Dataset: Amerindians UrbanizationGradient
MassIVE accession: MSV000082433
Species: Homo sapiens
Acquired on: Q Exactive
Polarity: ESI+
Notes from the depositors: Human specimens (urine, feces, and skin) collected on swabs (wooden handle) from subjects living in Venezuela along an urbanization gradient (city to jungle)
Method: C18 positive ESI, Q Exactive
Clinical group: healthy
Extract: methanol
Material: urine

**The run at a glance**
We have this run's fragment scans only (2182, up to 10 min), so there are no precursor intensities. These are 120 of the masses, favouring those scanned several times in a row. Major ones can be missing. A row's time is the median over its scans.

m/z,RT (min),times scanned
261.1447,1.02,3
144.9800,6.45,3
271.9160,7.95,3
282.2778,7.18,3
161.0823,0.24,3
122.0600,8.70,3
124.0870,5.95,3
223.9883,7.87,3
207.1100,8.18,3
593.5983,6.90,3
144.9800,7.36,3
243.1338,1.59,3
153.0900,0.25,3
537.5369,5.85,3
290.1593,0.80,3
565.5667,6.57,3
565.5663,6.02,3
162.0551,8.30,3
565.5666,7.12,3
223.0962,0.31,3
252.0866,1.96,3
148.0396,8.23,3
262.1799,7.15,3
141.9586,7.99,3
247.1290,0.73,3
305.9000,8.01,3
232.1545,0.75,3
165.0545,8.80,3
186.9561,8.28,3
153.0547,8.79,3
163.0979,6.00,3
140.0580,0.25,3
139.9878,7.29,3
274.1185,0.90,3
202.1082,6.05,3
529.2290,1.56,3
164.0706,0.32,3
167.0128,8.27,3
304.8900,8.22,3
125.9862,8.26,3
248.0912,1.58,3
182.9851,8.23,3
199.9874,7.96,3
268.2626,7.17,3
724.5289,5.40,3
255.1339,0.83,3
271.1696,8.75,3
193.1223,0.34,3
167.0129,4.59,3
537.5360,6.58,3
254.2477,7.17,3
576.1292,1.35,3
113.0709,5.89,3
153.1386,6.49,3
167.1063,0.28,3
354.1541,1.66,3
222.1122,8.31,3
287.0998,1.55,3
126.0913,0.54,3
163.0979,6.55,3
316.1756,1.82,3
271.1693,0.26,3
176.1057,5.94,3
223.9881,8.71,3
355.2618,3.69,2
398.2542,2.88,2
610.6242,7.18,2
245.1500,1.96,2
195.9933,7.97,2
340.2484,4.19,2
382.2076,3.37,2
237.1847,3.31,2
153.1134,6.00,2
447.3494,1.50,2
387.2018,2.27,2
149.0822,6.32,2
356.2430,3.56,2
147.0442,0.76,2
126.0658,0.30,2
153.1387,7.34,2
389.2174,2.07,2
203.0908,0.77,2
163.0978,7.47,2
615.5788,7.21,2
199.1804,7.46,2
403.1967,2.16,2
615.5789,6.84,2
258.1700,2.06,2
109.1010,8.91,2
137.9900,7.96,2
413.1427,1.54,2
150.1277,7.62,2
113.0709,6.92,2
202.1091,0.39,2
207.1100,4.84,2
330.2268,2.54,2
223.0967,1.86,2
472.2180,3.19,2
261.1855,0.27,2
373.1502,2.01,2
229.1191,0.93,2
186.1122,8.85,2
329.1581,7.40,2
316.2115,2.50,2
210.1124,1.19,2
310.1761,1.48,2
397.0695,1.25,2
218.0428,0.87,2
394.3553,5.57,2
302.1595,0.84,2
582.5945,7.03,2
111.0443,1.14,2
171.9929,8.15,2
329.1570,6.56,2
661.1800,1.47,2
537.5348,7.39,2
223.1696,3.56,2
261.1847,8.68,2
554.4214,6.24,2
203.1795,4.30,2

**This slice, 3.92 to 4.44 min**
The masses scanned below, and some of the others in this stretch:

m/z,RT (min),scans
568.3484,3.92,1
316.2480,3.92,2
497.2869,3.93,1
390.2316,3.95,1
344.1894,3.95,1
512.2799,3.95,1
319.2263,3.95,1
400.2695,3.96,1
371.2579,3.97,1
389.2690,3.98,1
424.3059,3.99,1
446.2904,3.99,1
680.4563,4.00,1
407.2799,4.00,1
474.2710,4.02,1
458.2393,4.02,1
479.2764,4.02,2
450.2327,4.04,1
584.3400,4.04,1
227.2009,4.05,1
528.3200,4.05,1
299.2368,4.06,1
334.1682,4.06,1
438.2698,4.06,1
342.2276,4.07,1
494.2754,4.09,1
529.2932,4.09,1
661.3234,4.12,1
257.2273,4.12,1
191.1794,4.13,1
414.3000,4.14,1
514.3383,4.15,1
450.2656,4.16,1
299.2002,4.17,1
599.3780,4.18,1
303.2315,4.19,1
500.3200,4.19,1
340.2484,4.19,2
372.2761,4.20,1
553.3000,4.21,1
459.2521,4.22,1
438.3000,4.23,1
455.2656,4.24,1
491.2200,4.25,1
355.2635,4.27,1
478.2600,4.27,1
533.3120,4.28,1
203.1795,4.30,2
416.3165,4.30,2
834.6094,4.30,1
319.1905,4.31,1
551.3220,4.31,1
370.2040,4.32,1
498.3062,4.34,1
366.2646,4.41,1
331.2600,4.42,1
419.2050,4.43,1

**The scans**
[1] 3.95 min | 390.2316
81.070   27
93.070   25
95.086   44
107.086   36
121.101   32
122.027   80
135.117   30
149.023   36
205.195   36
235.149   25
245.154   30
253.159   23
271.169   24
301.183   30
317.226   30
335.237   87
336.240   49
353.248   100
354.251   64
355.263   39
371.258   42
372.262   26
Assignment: Small ions: 135.117 C10H15+, 121.101 C9H13+, 107.086 C8H11+, 95.086 C7H11+, 93.070 C7H9+, 81.070 C6H9+. No confident formula. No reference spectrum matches.

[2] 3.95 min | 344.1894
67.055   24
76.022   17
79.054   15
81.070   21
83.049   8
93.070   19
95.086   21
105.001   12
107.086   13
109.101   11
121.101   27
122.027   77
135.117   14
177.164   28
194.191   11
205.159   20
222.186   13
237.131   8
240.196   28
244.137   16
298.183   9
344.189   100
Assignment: The ion is C17H30NO4S+. (p = 0.93).
Peak assignments: 67.055 = C5H7+; 76.022 = C2H6NS+; 79.054 = C6H7+; 81.070 = C6H9+; 83.049 = C5H7O+; 93.070 = C7H9+; 95.086 = C7H11+; 105.001 = C3H5O2S+; 107.086 = C8H11+; 109.101 = C8H13+; 121.101 = C9H13+; 122.027 = C3H8NO2S+; 135.117 = C10H15+; 177.164 = C13H21+ (C4H9NO4S lost); 194.191 = C13H24N+ (C4H6O4S lost); 205.159 = C14H21O+ (C3H9NO3S lost); 222.186 = C14H24NO+ (C3H6O3S lost); 237.131 = C14H21OS+ (C3H9NO3 lost); 240.196 = C14H26NO2+ (C3H4O2S lost); 244.137 = C12H22NO2S+ (C5H8O2 lost); 298.183 = C16H28NO2S+ (CH2O2 lost); 344.189 = precursor

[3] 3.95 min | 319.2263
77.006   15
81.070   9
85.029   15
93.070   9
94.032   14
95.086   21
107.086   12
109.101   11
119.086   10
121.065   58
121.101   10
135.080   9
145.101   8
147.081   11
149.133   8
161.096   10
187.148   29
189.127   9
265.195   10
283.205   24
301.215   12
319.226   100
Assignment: The ion is C20H31O3+. (p = 0.91).
Peak assignments: 81.070 = C6H9+; 85.029 = C4H5O2+; 93.070 = C7H9+; 95.086 = C7H11+; 107.086 = C8H11+; 109.101 = C8H13+; 119.086 = C9H11+; 121.065 = C8H9O+ (C12H22O2 lost); 121.101 = C9H13+ (C11H18O3 lost); 135.080 = C9H11O+ (C11H20O2 lost); 145.101 = C11H13+ (C9H18O3 lost); 147.081 = C10H11O+ (C10H20O2 lost); 149.133 = C11H17+ (C9H14O3 lost); 161.096 = C11H13O+ (C9H18O2 lost); 187.148 = C14H19+ (C6H12O3 lost); 189.127 = C13H17O+ (C7H14O2 lost); 265.195 = C20H25+ (3 H2O lost); 283.205 = C20H27O+ (2 H2O lost); 301.215 = C20H29O2+ (H2O lost); 319.226 = precursor

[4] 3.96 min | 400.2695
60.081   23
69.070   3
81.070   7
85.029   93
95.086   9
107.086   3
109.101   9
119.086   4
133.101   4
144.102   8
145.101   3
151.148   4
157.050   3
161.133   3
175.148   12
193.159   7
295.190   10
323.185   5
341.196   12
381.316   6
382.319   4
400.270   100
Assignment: Lipid: CAR 14:2;O2 (C21H37NO6, [M+H]+).
Peak assignments: 60.081 = C3H10N+; 81.070 = C6H9+; 85.029 = C4H5O2+; 95.086 = C7H11+; 109.101 = C8H13+; 119.086 = C9H11+; 133.101 = C10H13+; 144.102 = C7H14NO2+; 175.148 = C13H19+; 193.159 = C13H21O+; 295.190 = C17H27O4+ (C4H11NO2 lost); 323.185 = C18H27O5+; 341.196 = C18H29O6+ (C3H9N lost); 400.270 = precursor

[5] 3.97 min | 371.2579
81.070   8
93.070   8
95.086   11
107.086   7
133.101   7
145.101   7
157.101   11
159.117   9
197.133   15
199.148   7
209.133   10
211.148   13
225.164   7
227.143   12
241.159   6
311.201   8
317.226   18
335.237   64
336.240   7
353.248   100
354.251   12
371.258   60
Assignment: The ion is C24H35O3+. (p = 1.00).
Peak assignments: 81.070 = C6H9+; 93.070 = C7H9+; 95.086 = C7H11+; 107.086 = C8H11+; 133.101 = C10H13+; 145.101 = C11H13+; 157.101 = C12H13+; 159.117 = C12H15+; 197.133 = C15H17+ (C9H18O3 lost); 199.148 = C15H19+ (C9H16O3 lost); 209.133 = C16H17+ (C8H18O3 lost); 211.148 = C16H19+ (C8H16O3 lost); 225.164 = C17H21+ (C7H14O3 lost); 227.143 = C16H19O+ (C8H16O2 lost); 241.159 = C17H21O+ (C7H14O2 lost); 311.201 = C21H27O2+ (C3H8O lost); 317.226 = C24H29+ (3 H2O lost); 335.237 = C24H31O+ (2 H2O lost); 353.248 = C24H33O2+ (H2O lost); 371.258 = precursor

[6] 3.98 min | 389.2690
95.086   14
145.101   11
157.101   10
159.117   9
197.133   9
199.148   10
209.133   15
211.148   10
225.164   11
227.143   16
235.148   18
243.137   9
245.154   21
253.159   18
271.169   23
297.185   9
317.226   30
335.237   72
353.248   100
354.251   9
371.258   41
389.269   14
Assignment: The ion is C24H37O4+. (p = 1.00).
Peak assignments: 95.086 = C7H11+; 145.101 = C11H13+; 157.101 = C12H13+; 159.117 = C12H15+; 197.133 = C15H17+ (C9H20O4 lost); 199.148 = C15H19+ (C9H18O4 lost); 209.133 = C16H17+; 211.148 = C16H19+ (C8H18O4 lost); 225.164 = C17H21+ (C7H16O4 lost); 227.143 = C16H19O+ (C8H18O3 lost); 243.137 = C16H19O2+ (C8H18O2 lost); 245.154 = C16H21O2+ (C8H16O2 lost); 271.169 = C18H23O2+ (C6H14O2 lost); 317.226 = C24H29+; 335.237 = C24H31O+ (3 H2O lost); 353.248 = C24H33O2+ (2 H2O lost); 371.258 = C24H35O3+ (H2O lost); 389.269 = precursor

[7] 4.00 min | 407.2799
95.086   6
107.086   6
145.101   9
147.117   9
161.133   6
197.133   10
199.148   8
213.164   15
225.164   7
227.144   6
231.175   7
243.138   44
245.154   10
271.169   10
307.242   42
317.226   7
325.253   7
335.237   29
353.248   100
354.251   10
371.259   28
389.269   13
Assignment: Putatively 3-alpha-7-beta-12-keto (C24H38O5, [M+H]+): CC(CCC(=O)O)C1CCC2C3C(O)CC4CC(O)CCC4(C)C3CC(=O)C12C Isomers are not excluded.
Peak assignments: 95.086 = C7H11+; 107.086 = C8H11+; 145.101 = C11H13+; 147.117 = C11H15+; 161.133 = C12H17+; 197.133 = C15H17+; 199.148 = C15H19+; 213.164 = C16H21+ (C8H18O5 lost); 231.175 = C16H23O+ (C8H16O4 lost); 245.154 = C16H21O2+ (C8H18O3 lost); 307.242 = C23H31+; 317.226 = C24H29+; 325.253 = C23H33O+; 335.237 = C24H31O+; 353.248 = C24H33O2+ (3 H2O lost); 371.259 = C24H35O3+ (2 H2O lost); 389.269 = C24H37O4+ (H2O lost)

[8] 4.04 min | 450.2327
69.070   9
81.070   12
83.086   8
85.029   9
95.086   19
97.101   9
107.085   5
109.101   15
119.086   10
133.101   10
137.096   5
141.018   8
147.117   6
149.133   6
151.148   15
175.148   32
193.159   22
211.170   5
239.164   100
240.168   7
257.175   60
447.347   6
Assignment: Tentative formulas, best first: C20H36NO10+, score 0.73. If right, neutral C20H32O10, [M+NH4]+. If C20H36NO10+: fragment formulas: 257.175 C14H25O4+, 239.164 C14H23O3+, 211.170 C13H23O2+, 193.159 C13H21O+, 175.148 C13H19+, 151.148 C11H19+, 149.133 C11H17+, 147.117 C11H15+, 141.018 C6H5O4+, 137.096 C9H13O+, 133.101 C10H13+, 119.086 C9H11+, 109.101 C8H13+, 107.085 C8H11+, 97.101 C7H13+, 95.086 C7H11+, 85.029 C4H5O2+, 83.086 C6H11+, 81.070 C6H9+, 69.070 C5H9+. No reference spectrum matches.

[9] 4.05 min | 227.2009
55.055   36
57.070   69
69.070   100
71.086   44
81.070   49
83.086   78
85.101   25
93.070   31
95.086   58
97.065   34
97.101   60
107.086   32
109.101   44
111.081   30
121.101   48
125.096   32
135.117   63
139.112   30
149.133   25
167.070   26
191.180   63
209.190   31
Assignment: The ion is C14H27O2+. (p = 1.00).
Peak assignments: 55.055 = C4H7+ (C10H20O2 lost); 57.070 = C4H9+ (C10H18O2 lost); 69.070 = C5H9+ (C9H18O2 lost); 71.086 = C5H11+ (C9H16O2 lost); 81.070 = C6H9+ (C8H18O2 lost); 83.086 = C6H11+ (C8H16O2 lost); 85.101 = C6H13+ (C8H14O2 lost); 93.070 = C7H9+; 95.086 = C7H11+ (C7H16O2 lost); 97.065 = C6H9O+ (C8H18O lost); 97.101 = C7H13+ (C7H14O2 lost); 107.086 = C8H11+; 109.101 = C8H13+ (C6H14O2 lost); 111.081 = C7H11O+ (C7H16O lost); 121.101 = C9H13+; 125.096 = C8H13O+ (C6H14O lost); 139.112 = C9H15O+ (C5H12O lost); 149.133 = C11H17+; 191.180 = C14H23+ (2 H2O lost); 209.190 = C14H25O+ (H2O lost)

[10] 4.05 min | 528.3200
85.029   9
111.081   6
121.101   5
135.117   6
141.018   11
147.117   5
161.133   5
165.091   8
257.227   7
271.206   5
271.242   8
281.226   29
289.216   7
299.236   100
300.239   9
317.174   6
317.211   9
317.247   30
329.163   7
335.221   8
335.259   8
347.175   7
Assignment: Likely formula C27H42O9 ([M+NH4]+, ion C27H46NO9+). (p = 0.90).
Peak assignments: 85.029 = C4H5O2+; 111.081 = C7H11O+; 121.101 = C9H13+; 135.117 = C10H15+; 141.018 = C6H5O4+; 147.117 = C11H15+; 161.133 = C12H17+; 165.091 = C10H13O2+; 257.227 = C19H29+; 271.206 = C19H27O+; 271.242 = C20H31+; 281.226 = C21H29+; 289.216 = C19H29O2+; 299.236 = C21H31O+; 317.211 = C20H29O3+; 317.247 = C21H33O2+; 335.221 = C20H31O4+ (C7H15NO5 lost); 335.259 = C21H35O3+ (C6H11NO6 lost)

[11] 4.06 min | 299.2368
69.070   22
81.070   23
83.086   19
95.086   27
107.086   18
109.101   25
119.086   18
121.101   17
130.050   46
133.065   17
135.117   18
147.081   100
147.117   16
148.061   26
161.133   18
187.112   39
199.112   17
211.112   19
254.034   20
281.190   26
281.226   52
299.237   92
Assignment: Best ion formula, uncertain: C21H31O+. (p = 0.89).
Peak assignments: 69.070 = C5H9+; 81.070 = C6H9+; 83.086 = C6H11+; 95.086 = C7H11+; 107.086 = C8H11+ (C13H20O lost); 109.101 = C8H13+ (C13H18O lost); 119.086 = C9H11+ (C12H20O lost); 121.101 = C9H13+ (C12H18O lost); 133.065 = C9H9O+ (C12H22 lost); 135.117 = C10H15+ (C11H16O lost); 147.081 = C10H11O+ (C11H20 lost); 147.117 = C11H15+ (C10H16O lost); 161.133 = C12H17+ (C9H14O lost); 187.112 = C13H15O+ (C8H16 lost); 199.112 = C14H15O+ (C7H16 lost); 281.226 = C21H29+ (H2O lost); 299.237 = precursor

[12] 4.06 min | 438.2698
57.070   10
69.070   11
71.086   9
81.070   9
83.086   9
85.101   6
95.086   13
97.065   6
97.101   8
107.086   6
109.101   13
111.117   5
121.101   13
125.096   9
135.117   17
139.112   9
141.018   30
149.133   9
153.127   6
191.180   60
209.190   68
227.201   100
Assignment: Likely formula C20H36O9 ([M+NH4]+, ion C20H40NO9+). (p = 0.99).
Peak assignments: 57.070 = C4H9+; 69.070 = C5H9+; 71.086 = C5H11+; 81.070 = C6H9+; 83.086 = C6H11+; 85.101 = C6H13+; 95.086 = C7H11+; 97.065 = C6H9O+; 97.101 = C7H13+; 107.086 = C8H11+; 109.101 = C8H13+; 111.117 = C8H15+; 121.101 = C9H13+; 125.096 = C8H13O+; 135.117 = C10H15+; 139.112 = C9H15O+; 141.018 = C6H5O4+; 149.133 = C11H17+; 153.127 = C10H17O+; 191.180 = C14H23+; 209.190 = C14H25O+; 227.201 = C14H27O2+

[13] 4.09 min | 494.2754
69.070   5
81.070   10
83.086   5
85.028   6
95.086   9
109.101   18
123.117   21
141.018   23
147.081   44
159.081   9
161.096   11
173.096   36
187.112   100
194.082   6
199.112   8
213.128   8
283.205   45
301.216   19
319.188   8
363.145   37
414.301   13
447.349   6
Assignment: Tentative formulas, best first: C26H40NO8+, score 0.73. If C26H40NO8+: peaks explained: 363.145 C19H23O7+, 301.216 C20H29O2+, 283.205 C20H27O+, 213.128 C15H17O+, 199.112 C14H15O+, 194.082 C10H12NO3+, 187.112 C13H15O+, 173.096 C12H13O+, 161.096 C11H13O+, 159.081 C11H11O+, 147.081 C10H11O+, 141.018 C6H5O4+, 123.117 C9H15+, 109.101 C8H13+, 95.086 C7H11+, 85.028 C4H5O2+, 83.086 C6H11+, 81.070 C6H9+, 69.070 C5H9+. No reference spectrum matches.

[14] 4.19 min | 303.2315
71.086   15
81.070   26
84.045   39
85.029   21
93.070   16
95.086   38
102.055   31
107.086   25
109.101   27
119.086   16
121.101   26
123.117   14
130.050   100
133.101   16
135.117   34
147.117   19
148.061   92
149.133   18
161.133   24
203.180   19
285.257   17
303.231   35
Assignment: The ion is C20H31O2+. (p = 1.00).
Peak assignments: 71.086 = C5H11+; 81.070 = C6H9+; 85.029 = C4H5O2+; 93.070 = C7H9+; 95.086 = C7H11+; 107.086 = C8H11+ (C12H20O2 lost); 109.101 = C8H13+ (C12H18O2 lost); 119.086 = C9H11+ (C11H20O2 lost); 121.101 = C9H13+ (C11H18O2 lost); 123.117 = C9H15+ (C11H16O2 lost); 133.101 = C10H13+ (C10H18O2 lost); 135.117 = C10H15+ (C10H16O2 lost); 147.117 = C11H15+ (C9H16O2 lost); 149.133 = C11H17+ (C9H14O2 lost); 161.133 = C12H17+ (C8H14O2 lost); 203.180 = C15H23+ (C5H8O2 lost); 303.231 = precursor

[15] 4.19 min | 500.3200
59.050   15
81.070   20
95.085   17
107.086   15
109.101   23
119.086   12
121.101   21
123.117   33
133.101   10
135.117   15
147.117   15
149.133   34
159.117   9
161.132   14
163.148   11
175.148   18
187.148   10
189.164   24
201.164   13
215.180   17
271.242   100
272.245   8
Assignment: Best ion formula, uncertain: C26H46NO8+. (p = 0.70).
Peak assignments: 59.050 = C3H7O+; 81.070 = C6H9+; 95.085 = C7H11+; 107.086 = C8H11+; 109.101 = C8H13+; 119.086 = C9H11+; 121.101 = C9H13+; 123.117 = C9H15+; 133.101 = C10H13+; 135.117 = C10H15+; 147.117 = C11H15+; 149.133 = C11H17+; 159.117 = C12H15+; 161.132 = C12H17+; 163.148 = C12H19+; 175.148 = C13H19+; 187.148 = C14H19+; 189.164 = C14H21+; 201.164 = C15H21+; 215.180 = C16H23+; 271.242 = C20H31+

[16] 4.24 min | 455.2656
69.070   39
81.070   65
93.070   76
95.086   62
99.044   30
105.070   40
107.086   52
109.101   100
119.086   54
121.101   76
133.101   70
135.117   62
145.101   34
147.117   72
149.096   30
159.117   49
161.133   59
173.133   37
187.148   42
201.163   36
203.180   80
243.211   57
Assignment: The ion is C24H39O8+. (p = 0.93).
Peak assignments: 69.070 = C5H9+; 81.070 = C6H9+; 93.070 = C7H9+; 95.086 = C7H11+; 99.044 = C5H7O2+; 105.070 = C8H9+; 107.086 = C8H11+; 109.101 = C8H13+; 119.086 = C9H11+; 121.101 = C9H13+; 133.101 = C10H13+; 135.117 = C10H15+; 145.101 = C11H13+; 147.117 = C11H15+; 149.096 = C10H13O+; 159.117 = C12H15+; 161.133 = C12H17+; 173.133 = C13H17+; 187.148 = C14H19+; 201.163 = C15H21+; 203.180 = C15H23+; 243.211 = C18H27+

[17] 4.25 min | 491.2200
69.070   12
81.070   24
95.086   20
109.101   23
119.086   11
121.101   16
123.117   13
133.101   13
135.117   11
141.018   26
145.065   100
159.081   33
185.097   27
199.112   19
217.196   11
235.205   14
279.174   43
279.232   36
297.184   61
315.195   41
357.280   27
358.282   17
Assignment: Small ions: 135.117 C10H15+, 133.101 C10H13+, 123.117 C9H15+, 121.101 C9H13+, 119.086 C9H11+, 109.101 C8H13+, 95.086 C7H11+, 81.070 C6H9+, 69.070 C5H9+. Tentative formulas, best first: C26H36O7P+, score 0.26. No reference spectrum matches.

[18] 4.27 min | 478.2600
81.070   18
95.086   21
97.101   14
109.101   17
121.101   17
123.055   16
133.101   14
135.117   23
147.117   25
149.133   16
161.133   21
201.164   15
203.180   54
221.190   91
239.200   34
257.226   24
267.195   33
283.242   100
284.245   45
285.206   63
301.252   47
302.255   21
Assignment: Small ions: 161.133 C12H17+, 149.133 C11H17+, 147.117 C11H15+, 135.117 C10H15+, 133.101 C10H13+, 121.101 C9H13+, 109.101 C8H13+, 97.101 C7H13+, 95.086 C7H11+, 81.070 C6H9+. No confident formula. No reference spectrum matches.

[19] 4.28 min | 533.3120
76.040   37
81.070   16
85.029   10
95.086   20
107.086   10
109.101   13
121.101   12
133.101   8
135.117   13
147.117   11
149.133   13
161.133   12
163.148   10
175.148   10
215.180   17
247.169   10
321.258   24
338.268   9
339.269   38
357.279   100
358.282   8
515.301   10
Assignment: The ion is C30H45O8+. This ion alone may not settle the call. (p = 0.93).
Peak assignments: 81.070 = C6H9+; 85.029 = C4H5O2+; 95.086 = C7H11+; 107.086 = C8H11+; 109.101 = C8H13+; 121.101 = C9H13+; 133.101 = C10H13+; 135.117 = C10H15+; 147.117 = C11H15+; 149.133 = C11H17+; 161.133 = C12H17+; 163.148 = C12H19+; 175.148 = C13H19+; 215.180 = C16H23+; 247.169 = C16H23O2+; 321.258 = C24H33+; 339.269 = C24H35O+ (C6H10O7 lost); 357.279 = C24H37O2+ (C6H8O6 lost); 515.301 = C30H43O7+ (H2O lost)

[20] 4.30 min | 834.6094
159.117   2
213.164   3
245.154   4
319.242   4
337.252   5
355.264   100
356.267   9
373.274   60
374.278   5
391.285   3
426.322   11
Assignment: The ion is C48H84NO10+. (p = 0.95).
Peak assignments: 319.242 = C24H31+; 337.252 = C24H33O+; 355.264 = C24H35O2+; 373.274 = C24H37O3+; 426.322 = C24H44NO5+

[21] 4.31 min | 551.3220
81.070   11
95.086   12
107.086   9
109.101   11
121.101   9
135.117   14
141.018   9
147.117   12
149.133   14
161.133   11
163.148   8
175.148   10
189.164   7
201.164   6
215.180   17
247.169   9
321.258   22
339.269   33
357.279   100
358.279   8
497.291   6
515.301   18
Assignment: The ion is C30H47O9+. (p = 1.00). Class: Steroids and steroid derivatives.
Peak assignments: 81.070 = C6H9+; 95.086 = C7H11+; 107.086 = C8H11+; 109.101 = C8H13+; 121.101 = C9H13+; 135.117 = C10H15+; 141.018 = C6H5O4+; 147.117 = C11H15+; 149.133 = C11H17+; 161.133 = C12H17+; 163.148 = C12H19+; 175.148 = C13H19+; 189.164 = C14H21+; 201.164 = C15H21+; 215.180 = C16H23+; 247.169 = C16H23O2+; 321.258 = C24H33+; 339.269 = C24H35O+; 357.279 = C24H37O2+ (C6H10O7 lost); 497.291 = C30H41O6+ (3 H2O lost); 515.301 = C30H43O7+ (2 H2O lost)

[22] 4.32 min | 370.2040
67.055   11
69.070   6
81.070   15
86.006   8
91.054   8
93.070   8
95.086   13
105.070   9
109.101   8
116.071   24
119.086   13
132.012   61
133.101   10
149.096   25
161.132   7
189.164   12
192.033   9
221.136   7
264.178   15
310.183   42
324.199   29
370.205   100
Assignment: Likely formula C19H31NO4S ([M+H]+, ion C19H32NO4S+). (p = 0.87).
Peak assignments: 67.055 = C5H7+; 69.070 = C5H9+; 81.070 = C6H9+; 86.006 = C3H4NS+; 91.054 = C7H7+; 93.070 = C7H9+; 95.086 = C7H11+; 105.070 = C8H9+; 109.101 = C8H13+; 116.071 = C5H10NO2+; 119.086 = C9H11+; 132.012 = C4H6NO2S+; 133.101 = C10H13+; 149.096 = C10H13O+; 161.132 = C12H17+; 189.164 = C14H21+ (C5H11NO4S lost); 192.033 = C6H10NO4S+ (C13H22 lost); 264.178 = C16H26NS+ (C3H6O4 lost); 310.183 = C17H28NO2S+ (C2H4O2 lost); 324.199 = C18H30NO2S+ (CH2O2 lost); 370.205 = precursor

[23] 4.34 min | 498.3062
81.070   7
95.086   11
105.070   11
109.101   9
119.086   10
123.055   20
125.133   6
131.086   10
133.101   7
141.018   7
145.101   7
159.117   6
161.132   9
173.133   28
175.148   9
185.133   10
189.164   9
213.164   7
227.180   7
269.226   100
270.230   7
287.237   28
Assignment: C26H44NO8+ fits the precursor's mass; [M+NH4]+ of C26H40O8. Structure not assigned.
Peak assignments: 81.070 = C6H9+; 95.086 = C7H11+; 105.070 = C8H9+; 109.101 = C8H13+; 119.086 = C9H11+; 125.133 = C9H17+; 131.086 = C10H11+; 133.101 = C10H13+; 141.018 = C6H5O4+; 145.101 = C11H13+; 159.117 = C12H15+; 161.132 = C12H17+; 173.133 = C13H17+; 175.148 = C13H19+; 185.133 = C14H17+; 189.164 = C14H21+; 213.164 = C16H21+; 227.180 = C17H23+; 269.226 = C20H29+; 287.237 = C20H31O+

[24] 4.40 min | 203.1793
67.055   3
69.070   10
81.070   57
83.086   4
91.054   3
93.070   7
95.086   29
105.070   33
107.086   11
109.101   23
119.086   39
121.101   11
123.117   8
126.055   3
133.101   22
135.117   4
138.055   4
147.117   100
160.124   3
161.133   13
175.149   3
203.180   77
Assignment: The ion is C15H23+. (p = 1.00).
Peak assignments: 69.070 = C5H9+ (C10H14 lost); 81.070 = C6H9+ (C9H14 lost); 83.086 = C6H11+ (C9H12 lost); 93.070 = C7H9+ (C8H14 lost); 95.086 = C7H11+ (C8H12 lost); 105.070 = C8H9+ (C7H14 lost); 107.086 = C8H11+ (C7H12 lost); 109.101 = C8H13+ (C7H10 lost); 119.086 = C9H11+ (C6H12 lost); 121.101 = C9H13+ (C6H10 lost); 123.117 = C9H15+ (C6H8 lost); 133.101 = C10H13+ (C5H10 lost); 147.117 = C11H15+ (C4H8 lost); 161.133 = C12H17+ (C3H6 lost); 203.180 = precursor

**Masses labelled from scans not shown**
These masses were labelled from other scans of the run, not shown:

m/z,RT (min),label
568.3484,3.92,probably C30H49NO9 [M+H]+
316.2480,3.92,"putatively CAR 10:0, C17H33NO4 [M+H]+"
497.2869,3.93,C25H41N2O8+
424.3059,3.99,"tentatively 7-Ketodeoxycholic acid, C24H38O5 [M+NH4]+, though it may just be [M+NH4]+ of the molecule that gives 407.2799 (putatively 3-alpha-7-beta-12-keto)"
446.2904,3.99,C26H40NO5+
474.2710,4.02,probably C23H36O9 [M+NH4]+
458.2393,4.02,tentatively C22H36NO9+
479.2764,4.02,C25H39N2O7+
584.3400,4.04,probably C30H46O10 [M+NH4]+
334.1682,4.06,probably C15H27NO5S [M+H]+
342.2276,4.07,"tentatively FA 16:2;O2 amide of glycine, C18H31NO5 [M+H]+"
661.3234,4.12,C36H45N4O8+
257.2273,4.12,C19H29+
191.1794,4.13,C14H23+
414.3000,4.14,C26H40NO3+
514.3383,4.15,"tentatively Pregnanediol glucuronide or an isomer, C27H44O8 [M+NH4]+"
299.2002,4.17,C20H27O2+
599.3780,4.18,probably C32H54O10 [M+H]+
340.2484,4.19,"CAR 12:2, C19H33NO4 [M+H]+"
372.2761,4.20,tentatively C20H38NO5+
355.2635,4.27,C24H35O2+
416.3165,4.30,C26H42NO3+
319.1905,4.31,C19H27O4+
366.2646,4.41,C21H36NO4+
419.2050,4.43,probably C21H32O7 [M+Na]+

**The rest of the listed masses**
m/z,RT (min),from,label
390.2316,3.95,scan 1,unknown
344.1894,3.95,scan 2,C17H30NO4S+
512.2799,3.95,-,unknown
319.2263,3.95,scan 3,C20H31O3+
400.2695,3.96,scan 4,"CAR 14:2;O2, C21H37NO6 [M+H]+"
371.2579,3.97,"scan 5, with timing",probably [M+H-2H2O]+ of the molecule that gives 407.2799 (putatively 3-alpha-7-beta-12-keto)
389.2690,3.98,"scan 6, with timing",probably [M+H-H2O]+ of the molecule that gives 407.2799 (putatively 3-alpha-7-beta-12-keto)
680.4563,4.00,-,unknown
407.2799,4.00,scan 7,"putatively 3-alpha-7-beta-12-keto, C24H38O5 [M+H]+"
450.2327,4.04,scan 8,unknown
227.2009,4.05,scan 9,C14H27O2+
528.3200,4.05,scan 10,probably C27H42O9 [M+NH4]+
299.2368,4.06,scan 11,tentatively C21H31O+
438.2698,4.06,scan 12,probably C20H36O9 [M+NH4]+
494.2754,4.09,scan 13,unknown
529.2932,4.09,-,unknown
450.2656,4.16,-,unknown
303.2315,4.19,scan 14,C20H31O2+
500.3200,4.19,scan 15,tentatively C26H46NO8+
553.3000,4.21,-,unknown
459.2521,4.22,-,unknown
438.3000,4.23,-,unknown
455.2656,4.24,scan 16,C24H39O8+
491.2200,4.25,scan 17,unknown
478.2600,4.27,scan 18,unknown
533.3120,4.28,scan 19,probably C30H45O8+
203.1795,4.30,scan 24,C15H23+
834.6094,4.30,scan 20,C48H84NO10+
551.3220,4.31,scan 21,C30H47O9+
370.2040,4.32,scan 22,probably C19H31NO4S [M+H]+
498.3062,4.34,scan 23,probably C26H40O8 [M+NH4]+
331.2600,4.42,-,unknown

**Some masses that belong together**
- At 4.00 min, 3 masses probably come from one molecule, putatively 3-alpha-7-beta-12-keto (C24H38O5): 407.2799 [M+H]+, 389.2690 [M+H-H2O]+ and 371.2579 [M+H-2H2O]+.